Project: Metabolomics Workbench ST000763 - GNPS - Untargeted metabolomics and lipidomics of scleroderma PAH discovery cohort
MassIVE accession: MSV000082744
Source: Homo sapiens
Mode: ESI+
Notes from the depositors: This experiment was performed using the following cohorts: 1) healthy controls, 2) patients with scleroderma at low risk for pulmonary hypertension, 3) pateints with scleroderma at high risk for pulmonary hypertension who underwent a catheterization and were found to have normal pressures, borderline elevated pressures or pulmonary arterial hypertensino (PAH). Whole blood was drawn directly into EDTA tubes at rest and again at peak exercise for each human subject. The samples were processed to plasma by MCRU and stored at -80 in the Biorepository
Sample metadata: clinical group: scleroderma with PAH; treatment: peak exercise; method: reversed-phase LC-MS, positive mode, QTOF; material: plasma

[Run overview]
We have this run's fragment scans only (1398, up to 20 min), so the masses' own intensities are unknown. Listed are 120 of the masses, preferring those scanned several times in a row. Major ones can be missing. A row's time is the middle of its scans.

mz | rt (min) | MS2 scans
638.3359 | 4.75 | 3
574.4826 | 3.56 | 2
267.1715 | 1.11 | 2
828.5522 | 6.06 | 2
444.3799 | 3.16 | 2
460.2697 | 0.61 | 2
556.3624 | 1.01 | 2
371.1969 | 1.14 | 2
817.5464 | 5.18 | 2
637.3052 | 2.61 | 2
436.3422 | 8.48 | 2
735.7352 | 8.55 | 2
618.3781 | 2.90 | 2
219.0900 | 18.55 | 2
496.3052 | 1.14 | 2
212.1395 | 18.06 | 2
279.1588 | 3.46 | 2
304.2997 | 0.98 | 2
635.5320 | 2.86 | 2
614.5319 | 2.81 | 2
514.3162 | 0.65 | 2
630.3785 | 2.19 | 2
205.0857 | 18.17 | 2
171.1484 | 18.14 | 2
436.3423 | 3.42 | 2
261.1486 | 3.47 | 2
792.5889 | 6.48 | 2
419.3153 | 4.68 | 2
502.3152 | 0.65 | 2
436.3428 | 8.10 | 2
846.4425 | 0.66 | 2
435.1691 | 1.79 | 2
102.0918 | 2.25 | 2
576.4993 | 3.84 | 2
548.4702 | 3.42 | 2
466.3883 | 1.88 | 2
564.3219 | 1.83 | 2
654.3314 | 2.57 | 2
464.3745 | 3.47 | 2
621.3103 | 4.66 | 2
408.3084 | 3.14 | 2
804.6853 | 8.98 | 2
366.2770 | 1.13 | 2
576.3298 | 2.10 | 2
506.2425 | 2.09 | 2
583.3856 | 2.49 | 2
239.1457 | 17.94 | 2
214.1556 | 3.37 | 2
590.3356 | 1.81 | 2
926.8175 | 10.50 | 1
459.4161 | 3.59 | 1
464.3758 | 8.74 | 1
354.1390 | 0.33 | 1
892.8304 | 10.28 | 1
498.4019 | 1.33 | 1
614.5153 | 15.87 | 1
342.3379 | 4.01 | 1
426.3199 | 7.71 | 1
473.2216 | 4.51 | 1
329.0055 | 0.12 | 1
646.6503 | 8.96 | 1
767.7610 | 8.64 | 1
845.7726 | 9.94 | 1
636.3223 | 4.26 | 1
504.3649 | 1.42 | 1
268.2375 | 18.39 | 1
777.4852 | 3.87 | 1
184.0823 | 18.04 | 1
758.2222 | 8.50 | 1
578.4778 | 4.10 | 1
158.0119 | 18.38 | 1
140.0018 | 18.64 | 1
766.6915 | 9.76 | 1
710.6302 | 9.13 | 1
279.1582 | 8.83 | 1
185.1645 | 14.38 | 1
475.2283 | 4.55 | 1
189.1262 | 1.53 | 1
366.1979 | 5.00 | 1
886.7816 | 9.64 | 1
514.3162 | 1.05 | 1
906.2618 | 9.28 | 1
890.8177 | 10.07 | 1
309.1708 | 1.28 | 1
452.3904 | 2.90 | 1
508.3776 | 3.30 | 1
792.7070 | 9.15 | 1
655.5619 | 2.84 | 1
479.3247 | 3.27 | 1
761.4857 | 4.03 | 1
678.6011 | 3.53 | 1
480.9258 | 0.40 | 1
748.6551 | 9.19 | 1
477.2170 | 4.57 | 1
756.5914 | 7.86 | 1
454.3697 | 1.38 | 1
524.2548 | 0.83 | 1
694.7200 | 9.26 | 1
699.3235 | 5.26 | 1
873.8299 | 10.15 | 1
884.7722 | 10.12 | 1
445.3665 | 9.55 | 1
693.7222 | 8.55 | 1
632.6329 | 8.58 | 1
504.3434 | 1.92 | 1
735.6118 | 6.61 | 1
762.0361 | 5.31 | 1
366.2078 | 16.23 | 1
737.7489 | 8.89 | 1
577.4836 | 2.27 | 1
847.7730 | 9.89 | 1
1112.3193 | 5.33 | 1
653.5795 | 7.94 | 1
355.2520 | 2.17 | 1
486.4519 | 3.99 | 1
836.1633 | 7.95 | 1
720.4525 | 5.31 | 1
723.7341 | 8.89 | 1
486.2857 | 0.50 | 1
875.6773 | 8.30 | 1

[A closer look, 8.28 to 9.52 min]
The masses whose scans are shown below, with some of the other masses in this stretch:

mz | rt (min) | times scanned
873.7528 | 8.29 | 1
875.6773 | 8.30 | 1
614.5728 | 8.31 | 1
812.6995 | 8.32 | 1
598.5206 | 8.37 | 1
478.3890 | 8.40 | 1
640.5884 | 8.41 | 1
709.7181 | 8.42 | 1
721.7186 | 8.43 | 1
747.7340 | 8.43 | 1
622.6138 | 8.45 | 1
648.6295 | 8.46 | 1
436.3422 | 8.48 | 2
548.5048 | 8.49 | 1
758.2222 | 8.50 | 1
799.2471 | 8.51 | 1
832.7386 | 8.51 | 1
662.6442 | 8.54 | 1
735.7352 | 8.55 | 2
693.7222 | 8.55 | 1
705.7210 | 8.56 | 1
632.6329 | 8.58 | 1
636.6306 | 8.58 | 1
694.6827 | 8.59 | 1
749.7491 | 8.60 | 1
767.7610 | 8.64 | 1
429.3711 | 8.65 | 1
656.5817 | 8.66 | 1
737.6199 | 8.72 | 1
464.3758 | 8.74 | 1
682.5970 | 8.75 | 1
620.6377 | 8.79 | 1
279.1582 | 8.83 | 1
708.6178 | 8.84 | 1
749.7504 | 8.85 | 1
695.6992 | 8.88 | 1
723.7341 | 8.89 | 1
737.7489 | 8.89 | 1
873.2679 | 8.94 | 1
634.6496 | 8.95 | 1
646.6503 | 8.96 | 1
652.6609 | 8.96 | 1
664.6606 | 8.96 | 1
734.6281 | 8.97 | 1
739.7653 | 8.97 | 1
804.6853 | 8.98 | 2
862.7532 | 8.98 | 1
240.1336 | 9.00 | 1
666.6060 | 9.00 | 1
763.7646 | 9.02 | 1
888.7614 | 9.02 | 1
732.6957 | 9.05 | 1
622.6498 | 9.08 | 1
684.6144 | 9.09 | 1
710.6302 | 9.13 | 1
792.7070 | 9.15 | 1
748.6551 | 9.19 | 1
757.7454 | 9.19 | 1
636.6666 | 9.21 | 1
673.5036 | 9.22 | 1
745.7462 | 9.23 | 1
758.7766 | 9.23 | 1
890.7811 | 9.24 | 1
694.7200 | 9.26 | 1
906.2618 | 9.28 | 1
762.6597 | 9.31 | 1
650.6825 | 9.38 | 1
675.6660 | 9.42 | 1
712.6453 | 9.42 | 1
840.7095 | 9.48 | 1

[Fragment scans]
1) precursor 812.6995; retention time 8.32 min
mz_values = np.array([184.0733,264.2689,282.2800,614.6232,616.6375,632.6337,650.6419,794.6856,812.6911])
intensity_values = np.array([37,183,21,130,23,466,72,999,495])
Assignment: The ion is C48H94NO8+. Confidence 1.00.
Annotated peaks: 812.6911: C48H94NO8+ (precursor) | 794.6856: C48H92NO7+ | 632.6337: C42H82NO2+ | 614.6232: C42H80NO+ | 264.2689: C18H34N+

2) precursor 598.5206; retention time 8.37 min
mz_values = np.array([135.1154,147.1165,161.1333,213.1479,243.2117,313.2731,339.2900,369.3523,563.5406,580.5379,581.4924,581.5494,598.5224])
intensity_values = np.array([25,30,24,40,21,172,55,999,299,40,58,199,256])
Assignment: Ranked ion formulas (unconfirmed): C39H68NO3+, score 0.82. Under C39H68NO3+: peaks explained: 581.4924 C39H65O3+, 369.3523 C27H45+, 339.2900 C21H39O3+, 313.2731 C19H37O3+, 213.1479 C12H21O3+.

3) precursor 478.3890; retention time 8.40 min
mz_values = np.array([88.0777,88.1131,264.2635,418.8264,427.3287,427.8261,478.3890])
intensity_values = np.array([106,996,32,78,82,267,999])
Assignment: Tentative composition C29H52NO4+. This scan alone may not settle the call. Confidence 0.86.
Annotated peaks: 478.3890: C29H52NO4+ (precursor) | 88.1131: C5H14N+

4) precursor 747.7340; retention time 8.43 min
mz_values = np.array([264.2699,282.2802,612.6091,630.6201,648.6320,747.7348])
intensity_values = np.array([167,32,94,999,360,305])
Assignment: Tentatively the lipid Cer 48:3;O2 (C48H91NO3, [M+NH4]+). Confidence 0.64.
Annotated peaks: 747.7348: C48H95N2O3+ (precursor) | 648.6320: C42H82NO3+ | 630.6201: C42H80NO2+ | 264.2699: C18H34N+

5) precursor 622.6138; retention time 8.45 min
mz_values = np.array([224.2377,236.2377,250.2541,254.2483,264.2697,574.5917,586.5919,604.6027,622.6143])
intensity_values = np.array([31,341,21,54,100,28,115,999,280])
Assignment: The ion is C40H80NO3+. Confidence 1.00.
Annotated peaks: 622.6143: C40H80NO3+ (precursor) | 604.6027: C40H78NO2+ | 586.5919: C40H76NO+ | 264.2697: C18H34N+ | 254.2483: C16H32NO+ | 236.2377: C16H30N+

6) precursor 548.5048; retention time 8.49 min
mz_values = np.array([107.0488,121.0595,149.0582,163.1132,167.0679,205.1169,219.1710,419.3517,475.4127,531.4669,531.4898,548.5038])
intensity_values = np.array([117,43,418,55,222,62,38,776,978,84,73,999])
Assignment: The ion is C35H66NO3+. This scan alone may not settle the call.

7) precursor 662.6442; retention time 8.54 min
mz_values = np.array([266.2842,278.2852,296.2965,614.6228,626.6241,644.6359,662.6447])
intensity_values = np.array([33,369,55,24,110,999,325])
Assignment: Tentatively the lipid Cer 43:2;O2 (C43H83NO3, [M+H]+). Confidence 0.59.
Annotated peaks: 662.6447: C43H84NO3+ (precursor) | 644.6359: C43H82NO2+ | 626.6241: C43H80NO+ | 296.2965: C19H38NO+ | 278.2852: C19H36N+

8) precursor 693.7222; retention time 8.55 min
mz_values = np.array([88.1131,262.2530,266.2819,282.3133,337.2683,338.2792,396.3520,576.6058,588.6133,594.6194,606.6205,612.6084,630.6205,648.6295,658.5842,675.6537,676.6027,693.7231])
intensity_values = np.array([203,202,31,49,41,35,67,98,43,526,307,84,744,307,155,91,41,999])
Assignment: Likely inorganic or metal-containing ion. This scan alone may not settle the call. Confidence 0.78.

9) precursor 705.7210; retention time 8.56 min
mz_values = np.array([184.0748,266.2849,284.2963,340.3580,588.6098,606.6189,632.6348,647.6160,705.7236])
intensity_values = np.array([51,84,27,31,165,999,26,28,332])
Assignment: Ranked ion formulas (unconfirmed): C46H93N2O2+, score 0.29.

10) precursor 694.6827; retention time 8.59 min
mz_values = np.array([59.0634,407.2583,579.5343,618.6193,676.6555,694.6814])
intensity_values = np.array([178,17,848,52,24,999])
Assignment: Likely inorganic or metal-containing ion. Confidence 0.80.

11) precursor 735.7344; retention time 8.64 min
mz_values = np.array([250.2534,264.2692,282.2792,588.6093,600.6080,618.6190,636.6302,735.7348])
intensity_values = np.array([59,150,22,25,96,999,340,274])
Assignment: Tentatively the lipid Cer 47:2;O2 (C47H91NO3, [M+NH4]+). Confidence 0.69.
Annotated peaks: 735.7348: C47H95N2O3+ (precursor) | 636.6302: C41H82NO3+ | 618.6190: C41H80NO2+ | 264.2692: C18H34N+ | 250.2534: C17H32N+

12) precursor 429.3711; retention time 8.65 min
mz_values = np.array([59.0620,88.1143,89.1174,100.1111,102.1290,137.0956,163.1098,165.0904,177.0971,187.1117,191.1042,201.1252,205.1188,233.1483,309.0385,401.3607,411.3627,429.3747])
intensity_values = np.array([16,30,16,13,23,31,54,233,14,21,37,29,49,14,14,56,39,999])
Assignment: The ion is C29H49O2+. This scan alone may not settle the call. Confidence 0.97.
Annotated peaks: 429.3747: C29H49O2+ (precursor) | 411.3627: C29H47O+ | 187.1117: C13H15O+ | 165.0904: C10H13O2+ | 137.0956: C9H13O+

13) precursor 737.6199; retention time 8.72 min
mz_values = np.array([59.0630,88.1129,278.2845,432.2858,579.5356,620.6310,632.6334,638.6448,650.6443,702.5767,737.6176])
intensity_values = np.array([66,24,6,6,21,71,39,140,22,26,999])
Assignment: Tentative composition C47H81N2O4+. This ion alone may not settle the call.

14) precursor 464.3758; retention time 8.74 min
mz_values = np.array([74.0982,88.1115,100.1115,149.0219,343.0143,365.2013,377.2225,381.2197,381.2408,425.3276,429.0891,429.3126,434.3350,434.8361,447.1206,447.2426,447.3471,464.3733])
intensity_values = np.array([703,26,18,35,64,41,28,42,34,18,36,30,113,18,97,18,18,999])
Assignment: Tentative composition C28H50NO4+. This scan alone may not settle the call.

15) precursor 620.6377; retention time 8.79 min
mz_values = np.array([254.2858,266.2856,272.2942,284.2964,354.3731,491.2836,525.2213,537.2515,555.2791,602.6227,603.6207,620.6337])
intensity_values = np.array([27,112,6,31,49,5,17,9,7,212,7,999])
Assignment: Tentative composition C41H82NO2+. This scan alone may not settle the call. Confidence 0.73.
Annotated peaks: 620.6337: C41H82NO2+ (precursor) | 602.6227: C41H80NO+ | 354.3731: C23H48NO+ | 284.2964: C18H38NO+ | 266.2856: C18H36N+ | 254.2858: C17H36N+
Ranked candidates for C41H81NO2 [M+H]+: CCCCCCCCCCCCCC=CC(O)C(C)NC(=O)CCCCCCCCCCCCCCCCCCCCCC (in silico): 13% | something else: 87%

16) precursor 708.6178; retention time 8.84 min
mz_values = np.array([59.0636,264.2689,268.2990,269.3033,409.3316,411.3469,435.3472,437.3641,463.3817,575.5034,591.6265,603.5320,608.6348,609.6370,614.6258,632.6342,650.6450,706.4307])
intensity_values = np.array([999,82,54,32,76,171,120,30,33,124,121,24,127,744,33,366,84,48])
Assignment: The ion is C43H82NO6+.

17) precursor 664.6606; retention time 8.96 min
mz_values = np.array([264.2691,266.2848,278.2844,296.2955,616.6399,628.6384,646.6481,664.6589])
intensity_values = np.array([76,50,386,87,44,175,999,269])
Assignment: The ion is C43H86NO3+. Confidence 1.00.
Annotated peaks: 664.6589: C43H86NO3+ (precursor) | 646.6481: C43H84NO2+ | 628.6384: C43H82NO+ | 616.6399: C42H82NO+ | 296.2955: C19H38NO+ | 278.2844: C19H36N+ | 266.2848: C18H36N+ | 264.2691: C18H34N+

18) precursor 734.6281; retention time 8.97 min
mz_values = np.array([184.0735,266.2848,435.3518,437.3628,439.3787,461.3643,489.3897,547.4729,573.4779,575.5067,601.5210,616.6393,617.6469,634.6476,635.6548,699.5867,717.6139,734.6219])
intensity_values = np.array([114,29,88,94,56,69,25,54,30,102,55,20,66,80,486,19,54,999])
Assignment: [M+NH4]+ of TG 42:3, C45H80O6 (rule-based lipid annotation).
Annotated peaks: 634.6476: C42H84NO2+ | 616.6393: C42H82NO+ | 601.5210: C39H69O4+ | 575.5067: C37H67O4+ | 547.4729: C35H63O4+ | 461.3643: C29H49O4+ | 439.3787: C27H51O4+ | 437.3628: C27H49O4+ | 266.2848: C18H36N+

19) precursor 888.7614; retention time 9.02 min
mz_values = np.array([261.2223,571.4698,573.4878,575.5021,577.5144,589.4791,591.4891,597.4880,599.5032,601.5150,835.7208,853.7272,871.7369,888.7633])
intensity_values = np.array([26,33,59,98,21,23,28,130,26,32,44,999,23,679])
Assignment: Likely formula C55H98O7 ([M+NH4]+, ion C55H102NO7+). Confidence 0.99. Class: Glycerolipids.
Annotated peaks: 888.7633: C55H102NO7+ (precursor) | 853.7272: C55H97O6+ | 835.7208: C55H95O5+ | 575.5021: C37H67O4+ | 573.4878: C37H65O4+

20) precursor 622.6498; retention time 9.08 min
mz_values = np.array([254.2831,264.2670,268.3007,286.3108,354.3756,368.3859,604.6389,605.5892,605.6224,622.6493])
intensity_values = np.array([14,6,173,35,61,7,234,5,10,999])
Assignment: The ion is C41H84NO2+. Confidence 1.00. Class: Fatty Acyls.
Annotated peaks: 622.6493: C41H84NO2+ (precursor) | 605.6224: C41H81O2+ | 604.6389: C41H82NO+ | 354.3756: C23H48NO+ | 286.3108: C18H40NO+ | 268.3007: C18H38N+

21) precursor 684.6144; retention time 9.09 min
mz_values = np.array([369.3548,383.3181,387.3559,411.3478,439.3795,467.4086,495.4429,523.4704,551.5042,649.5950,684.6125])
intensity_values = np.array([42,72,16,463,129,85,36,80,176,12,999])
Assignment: triacylglycerol; TG 38:0; C41H78O6; [M+NH4]+. Sum composition; the individual chains are not resolved.
Annotated peaks: 684.6125: C41H82NO6+ (precursor) | 551.5042: C35H67O4+ | 523.4704: C33H63O4+ | 495.4429: C31H59O4+ | 467.4086: C29H55O4+ | 439.3795: C27H51O4+ | 411.3478: C25H47O4+ | 383.3181: C23H43O4+

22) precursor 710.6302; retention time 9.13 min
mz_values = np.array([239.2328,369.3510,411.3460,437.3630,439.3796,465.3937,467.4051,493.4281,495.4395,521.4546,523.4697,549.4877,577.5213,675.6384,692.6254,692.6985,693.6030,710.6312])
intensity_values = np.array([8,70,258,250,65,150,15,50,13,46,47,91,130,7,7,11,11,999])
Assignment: [M+NH4]+ of TG 40:1, C43H80O6 (rule-based lipid annotation).
Annotated peaks: 710.6312: C43H84NO6+ (precursor) | 693.6030: C43H81O6+ | 577.5213: C37H69O4+ | 549.4877: C35H65O4+ | 521.4546: C33H61O4+ | 495.4395: C31H59O4+ | 493.4281: C31H57O4+ | 465.3937: C29H53O4+ | 439.3796: C27H51O4+ | 437.3630: C27H49O4+ | 411.3460: C25H47O4+ | 369.3510: C27H45+

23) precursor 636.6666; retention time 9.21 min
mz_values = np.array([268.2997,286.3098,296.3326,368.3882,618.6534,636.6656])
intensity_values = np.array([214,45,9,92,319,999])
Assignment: The ion is C42H86NO2+. Confidence 1.00.
Annotated peaks: 636.6656: C42H86NO2+ (precursor) | 618.6534: C42H84NO+ | 368.3882: C24H50NO+ | 286.3098: C18H40NO+ | 268.2997: C18H38N+

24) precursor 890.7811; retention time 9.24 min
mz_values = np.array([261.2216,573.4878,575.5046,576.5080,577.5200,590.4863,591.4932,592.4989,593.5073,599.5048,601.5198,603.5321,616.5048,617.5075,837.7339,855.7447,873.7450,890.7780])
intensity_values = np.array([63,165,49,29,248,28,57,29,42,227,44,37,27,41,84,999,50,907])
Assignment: Likely formula C55H100O7 ([M+NH4]+, ion C55H104NO7+). Confidence 0.99.
Annotated peaks: 890.7780: C55H104NO7+ (precursor) | 855.7447: C55H99O6+ | 837.7339: C55H97O5+ | 601.5198: C39H69O4+ | 577.5200: C37H69O4+ | 575.5046: C37H67O4+ | 573.4878: C37H65O4+ | 261.2216: C18H29O+

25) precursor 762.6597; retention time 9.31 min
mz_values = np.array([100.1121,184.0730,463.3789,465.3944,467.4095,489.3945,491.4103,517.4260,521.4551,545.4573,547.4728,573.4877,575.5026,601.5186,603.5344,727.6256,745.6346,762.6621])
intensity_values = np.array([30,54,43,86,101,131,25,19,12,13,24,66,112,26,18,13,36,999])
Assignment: Level 4: C47H88NO6+.
Annotated peaks: 762.6621: C47H88NO6+ (precursor) | 745.6346: C47H85O6+ | 727.6256: C47H83O5+ | 603.5344: C39H71O4+ | 601.5186: C39H69O4+ | 575.5026: C37H67O4+ | 573.4877: C37H65O4+ | 547.4728: C35H63O4+ | 545.4573: C35H61O4+ | 521.4551: C33H61O4+ | 517.4260: C33H57O4+ | 491.4103: C31H55O4+ | 489.3945: C31H53O4+ | 467.4095: C29H55O4+ | 465.3944: C29H53O4+ | 463.3789: C29H51O4+ | 100.1121: C6H14N+

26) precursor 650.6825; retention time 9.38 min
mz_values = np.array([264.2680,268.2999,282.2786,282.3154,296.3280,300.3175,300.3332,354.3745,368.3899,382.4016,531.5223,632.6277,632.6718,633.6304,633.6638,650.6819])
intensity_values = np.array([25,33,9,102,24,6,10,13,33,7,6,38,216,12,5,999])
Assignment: Likely formula C43H87NO2 ([M+H]+, ion C43H88NO2+). Confidence 0.93. Class: Sphingolipids.
Annotated peaks: 650.6819: C43H88NO2+ (precursor) | 632.6718: C43H86NO+ | 368.3899: C24H50NO+ | 354.3745: C23H48NO+ | 282.3154: C19H40N+ | 282.2786: C18H36NO+ | 268.2999: C18H38N+ | 264.2680: C18H34N+
Ranked candidates for C43H87NO2 [M+H]+: CCCCCCCCCCCCCCCCCCCCCCCC(=O)NC(CC)C(O)CCCCCCCCCCCCCCC (in silico): 8% | CCCCCCCCCCCCCCCCCCCCCCCC(=O)NC(C)C(O)CCCCCCCCCCCCCCCC (in silico): 7% | something else: 85%

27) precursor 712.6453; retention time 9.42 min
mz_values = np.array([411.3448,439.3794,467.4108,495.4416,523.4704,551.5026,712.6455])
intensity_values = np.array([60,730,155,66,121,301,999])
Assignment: Level 3: TG 40:0 | C43H82O6 | [M+NH4]+.
Annotated peaks: 712.6455: C43H86NO6+ (precursor) | 551.5026: C35H67O4+ | 523.4704: C33H63O4+ | 495.4416: C31H59O4+ | 467.4108: C29H55O4+ | 439.3794: C27H51O4+

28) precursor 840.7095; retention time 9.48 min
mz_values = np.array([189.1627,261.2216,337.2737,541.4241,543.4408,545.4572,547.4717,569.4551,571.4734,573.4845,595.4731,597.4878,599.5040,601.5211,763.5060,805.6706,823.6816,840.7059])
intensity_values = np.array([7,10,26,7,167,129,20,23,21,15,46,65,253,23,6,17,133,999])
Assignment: Lipid: TG 50:6 (C53H90O6, [M+NH4]+).
Annotated peaks: 840.7059: C53H94NO6+ (precursor) | 823.6816: C53H91O6+ | 805.6706: C53H89O5+ | 601.5211: C39H69O4+ | 599.5040: C39H67O4+ | 597.4878: C39H65O4+ | 595.4731: C39H63O4+ | 571.4734: C37H63O4+ | 569.4551: C37H61O4+ | 547.4717: C35H63O4+ | 545.4572: C35H61O4+ | 543.4408: C35H59O4+ | 337.2737: C21H37O3+

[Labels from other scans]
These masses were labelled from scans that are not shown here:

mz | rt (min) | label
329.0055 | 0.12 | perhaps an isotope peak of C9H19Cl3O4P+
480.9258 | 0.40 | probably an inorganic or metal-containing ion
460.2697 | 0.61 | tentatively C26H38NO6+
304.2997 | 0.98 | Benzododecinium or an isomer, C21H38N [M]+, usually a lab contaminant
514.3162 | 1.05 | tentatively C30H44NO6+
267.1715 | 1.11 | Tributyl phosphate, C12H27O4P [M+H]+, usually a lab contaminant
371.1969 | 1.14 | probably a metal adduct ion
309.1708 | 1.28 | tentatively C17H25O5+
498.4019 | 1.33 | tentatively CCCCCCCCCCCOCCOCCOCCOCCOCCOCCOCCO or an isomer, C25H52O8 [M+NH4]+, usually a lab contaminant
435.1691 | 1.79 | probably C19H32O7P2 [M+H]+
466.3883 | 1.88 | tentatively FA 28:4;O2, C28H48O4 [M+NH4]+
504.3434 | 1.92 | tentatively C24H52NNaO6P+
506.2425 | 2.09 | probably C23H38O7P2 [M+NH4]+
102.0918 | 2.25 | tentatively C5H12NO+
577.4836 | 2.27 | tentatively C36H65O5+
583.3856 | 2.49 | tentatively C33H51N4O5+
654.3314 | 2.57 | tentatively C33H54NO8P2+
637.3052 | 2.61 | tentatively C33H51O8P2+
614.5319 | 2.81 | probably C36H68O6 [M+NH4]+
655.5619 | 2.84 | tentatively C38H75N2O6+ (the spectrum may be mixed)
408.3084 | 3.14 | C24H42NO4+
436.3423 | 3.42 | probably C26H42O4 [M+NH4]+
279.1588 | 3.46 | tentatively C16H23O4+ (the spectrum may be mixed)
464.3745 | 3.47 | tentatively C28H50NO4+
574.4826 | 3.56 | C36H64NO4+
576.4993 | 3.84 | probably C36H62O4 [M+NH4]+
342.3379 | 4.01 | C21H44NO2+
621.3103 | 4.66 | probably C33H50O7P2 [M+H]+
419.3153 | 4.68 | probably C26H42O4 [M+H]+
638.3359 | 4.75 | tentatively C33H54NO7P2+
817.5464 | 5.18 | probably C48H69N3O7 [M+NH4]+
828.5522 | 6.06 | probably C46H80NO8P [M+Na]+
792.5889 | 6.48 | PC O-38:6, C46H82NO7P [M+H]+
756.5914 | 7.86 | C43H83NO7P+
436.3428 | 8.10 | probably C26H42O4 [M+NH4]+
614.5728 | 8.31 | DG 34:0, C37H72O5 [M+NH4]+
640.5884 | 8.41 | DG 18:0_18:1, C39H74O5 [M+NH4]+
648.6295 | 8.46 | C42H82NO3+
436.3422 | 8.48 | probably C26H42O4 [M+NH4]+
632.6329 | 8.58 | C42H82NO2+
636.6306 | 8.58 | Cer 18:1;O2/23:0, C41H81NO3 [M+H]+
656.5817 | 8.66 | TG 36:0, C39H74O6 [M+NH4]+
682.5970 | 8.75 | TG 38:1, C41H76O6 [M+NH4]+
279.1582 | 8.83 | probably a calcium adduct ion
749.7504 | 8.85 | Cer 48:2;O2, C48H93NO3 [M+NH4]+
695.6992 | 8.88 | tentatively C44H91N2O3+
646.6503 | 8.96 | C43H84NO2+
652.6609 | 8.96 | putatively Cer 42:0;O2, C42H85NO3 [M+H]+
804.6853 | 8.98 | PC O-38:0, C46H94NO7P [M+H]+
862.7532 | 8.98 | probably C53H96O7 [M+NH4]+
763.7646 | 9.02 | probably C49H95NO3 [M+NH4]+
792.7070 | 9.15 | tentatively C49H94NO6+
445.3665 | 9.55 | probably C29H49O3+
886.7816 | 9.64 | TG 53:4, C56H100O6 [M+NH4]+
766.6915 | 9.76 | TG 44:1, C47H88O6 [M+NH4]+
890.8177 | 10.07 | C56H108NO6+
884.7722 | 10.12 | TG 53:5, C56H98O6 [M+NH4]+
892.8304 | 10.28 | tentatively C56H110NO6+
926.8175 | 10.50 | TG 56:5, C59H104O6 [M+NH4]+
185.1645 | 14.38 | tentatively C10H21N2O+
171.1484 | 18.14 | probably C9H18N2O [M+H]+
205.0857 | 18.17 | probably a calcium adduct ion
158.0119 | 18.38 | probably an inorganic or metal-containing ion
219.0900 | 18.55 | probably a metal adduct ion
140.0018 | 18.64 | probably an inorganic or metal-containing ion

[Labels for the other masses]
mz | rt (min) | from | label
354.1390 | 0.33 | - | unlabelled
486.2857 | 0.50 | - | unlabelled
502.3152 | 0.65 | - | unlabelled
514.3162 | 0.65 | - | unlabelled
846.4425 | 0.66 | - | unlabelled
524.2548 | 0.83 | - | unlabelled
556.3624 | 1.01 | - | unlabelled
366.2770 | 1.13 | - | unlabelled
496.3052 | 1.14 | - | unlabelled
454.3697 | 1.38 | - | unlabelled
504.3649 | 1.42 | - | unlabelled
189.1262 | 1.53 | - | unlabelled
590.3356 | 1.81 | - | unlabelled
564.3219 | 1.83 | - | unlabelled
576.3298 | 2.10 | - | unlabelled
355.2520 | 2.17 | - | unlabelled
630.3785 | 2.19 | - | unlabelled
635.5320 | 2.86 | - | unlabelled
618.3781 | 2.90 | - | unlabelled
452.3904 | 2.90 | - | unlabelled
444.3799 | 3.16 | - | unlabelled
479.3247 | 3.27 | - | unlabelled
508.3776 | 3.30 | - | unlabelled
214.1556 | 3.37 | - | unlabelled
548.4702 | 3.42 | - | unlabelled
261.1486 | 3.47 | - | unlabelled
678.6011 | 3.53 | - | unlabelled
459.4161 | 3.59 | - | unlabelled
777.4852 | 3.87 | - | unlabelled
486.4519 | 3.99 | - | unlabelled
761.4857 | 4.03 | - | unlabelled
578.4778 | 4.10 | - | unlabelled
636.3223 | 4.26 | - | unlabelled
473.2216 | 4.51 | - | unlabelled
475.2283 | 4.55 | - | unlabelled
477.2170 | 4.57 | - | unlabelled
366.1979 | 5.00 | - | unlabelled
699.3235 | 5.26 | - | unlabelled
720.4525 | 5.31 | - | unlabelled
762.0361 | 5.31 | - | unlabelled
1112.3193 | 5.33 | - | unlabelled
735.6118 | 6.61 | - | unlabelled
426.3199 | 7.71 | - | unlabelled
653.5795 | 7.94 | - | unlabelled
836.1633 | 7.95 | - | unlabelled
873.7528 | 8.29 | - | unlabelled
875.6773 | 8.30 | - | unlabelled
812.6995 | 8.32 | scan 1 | C48H94NO8+
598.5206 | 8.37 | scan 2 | unlabelled
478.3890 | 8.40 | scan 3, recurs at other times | tentatively C29H52NO4+ (perhaps background, or a peak's tail)
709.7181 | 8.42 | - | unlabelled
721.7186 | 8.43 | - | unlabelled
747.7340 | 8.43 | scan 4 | tentatively Cer 48:3;O2, C48H91NO3 [M+NH4]+
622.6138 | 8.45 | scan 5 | C40H80NO3+
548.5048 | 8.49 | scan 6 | probably C35H66NO3+
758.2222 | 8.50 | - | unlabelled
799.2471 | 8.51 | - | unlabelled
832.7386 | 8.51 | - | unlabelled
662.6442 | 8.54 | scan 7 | tentatively Cer 43:2;O2, C43H83NO3 [M+H]+
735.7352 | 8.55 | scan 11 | tentatively Cer 47:2;O2, C47H91NO3 [M+NH4]+
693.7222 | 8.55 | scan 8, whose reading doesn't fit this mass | unlabelled
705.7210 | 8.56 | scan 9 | unlabelled
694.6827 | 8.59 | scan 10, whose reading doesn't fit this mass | unlabelled
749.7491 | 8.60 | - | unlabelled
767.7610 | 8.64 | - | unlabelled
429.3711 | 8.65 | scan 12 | probably C29H49O2+
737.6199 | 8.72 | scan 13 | tentatively C47H81N2O4+
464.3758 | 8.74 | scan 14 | tentatively C28H50NO4+
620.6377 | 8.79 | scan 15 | tentatively C41H82NO2+
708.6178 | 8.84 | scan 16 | probably C43H82NO6+
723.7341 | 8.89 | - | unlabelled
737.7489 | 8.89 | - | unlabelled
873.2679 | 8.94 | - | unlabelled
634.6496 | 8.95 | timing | probably [M+H-H2O]+ of the molecule that gives 652.6609 (putatively Cer 42:0;O2)
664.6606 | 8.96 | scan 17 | C43H86NO3+
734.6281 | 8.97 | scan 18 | TG 42:3, C45H80O6 [M+NH4]+
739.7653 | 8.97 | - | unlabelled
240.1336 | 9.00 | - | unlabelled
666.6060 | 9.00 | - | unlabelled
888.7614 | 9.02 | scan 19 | probably C55H98O7 [M+NH4]+
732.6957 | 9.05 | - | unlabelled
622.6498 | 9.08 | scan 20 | C41H84NO2+
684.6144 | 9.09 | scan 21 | TG 38:0, C41H78O6 [M+NH4]+
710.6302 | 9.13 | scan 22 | TG 40:1, C43H80O6 [M+NH4]+
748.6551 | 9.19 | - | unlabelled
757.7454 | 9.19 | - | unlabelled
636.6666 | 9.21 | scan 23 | C42H86NO2+
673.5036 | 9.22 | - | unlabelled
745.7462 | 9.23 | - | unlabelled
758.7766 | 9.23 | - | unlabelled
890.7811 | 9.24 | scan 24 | probably C55H100O7 [M+NH4]+
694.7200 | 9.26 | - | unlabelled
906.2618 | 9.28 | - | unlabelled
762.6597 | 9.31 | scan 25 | C47H88NO6+
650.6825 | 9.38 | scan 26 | probably C43H87NO2 [M+H]+
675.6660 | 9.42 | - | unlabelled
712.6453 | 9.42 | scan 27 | TG 40:0, C43H82O6 [M+NH4]+
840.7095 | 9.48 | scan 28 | TG 50:6, C53H90O6 [M+NH4]+
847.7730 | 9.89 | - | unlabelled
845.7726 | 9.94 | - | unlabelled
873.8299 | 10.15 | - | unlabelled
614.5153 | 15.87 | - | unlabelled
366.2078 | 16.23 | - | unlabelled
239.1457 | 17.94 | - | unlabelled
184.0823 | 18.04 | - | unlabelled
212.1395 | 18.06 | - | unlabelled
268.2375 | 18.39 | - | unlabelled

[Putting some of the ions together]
- At 8.96 min, 2 masses probably come from one molecule, putatively Cer 42:0;O2 (C42H85NO3): 652.6609 [M+H]+ and 634.6496 [M+H-H2O]+.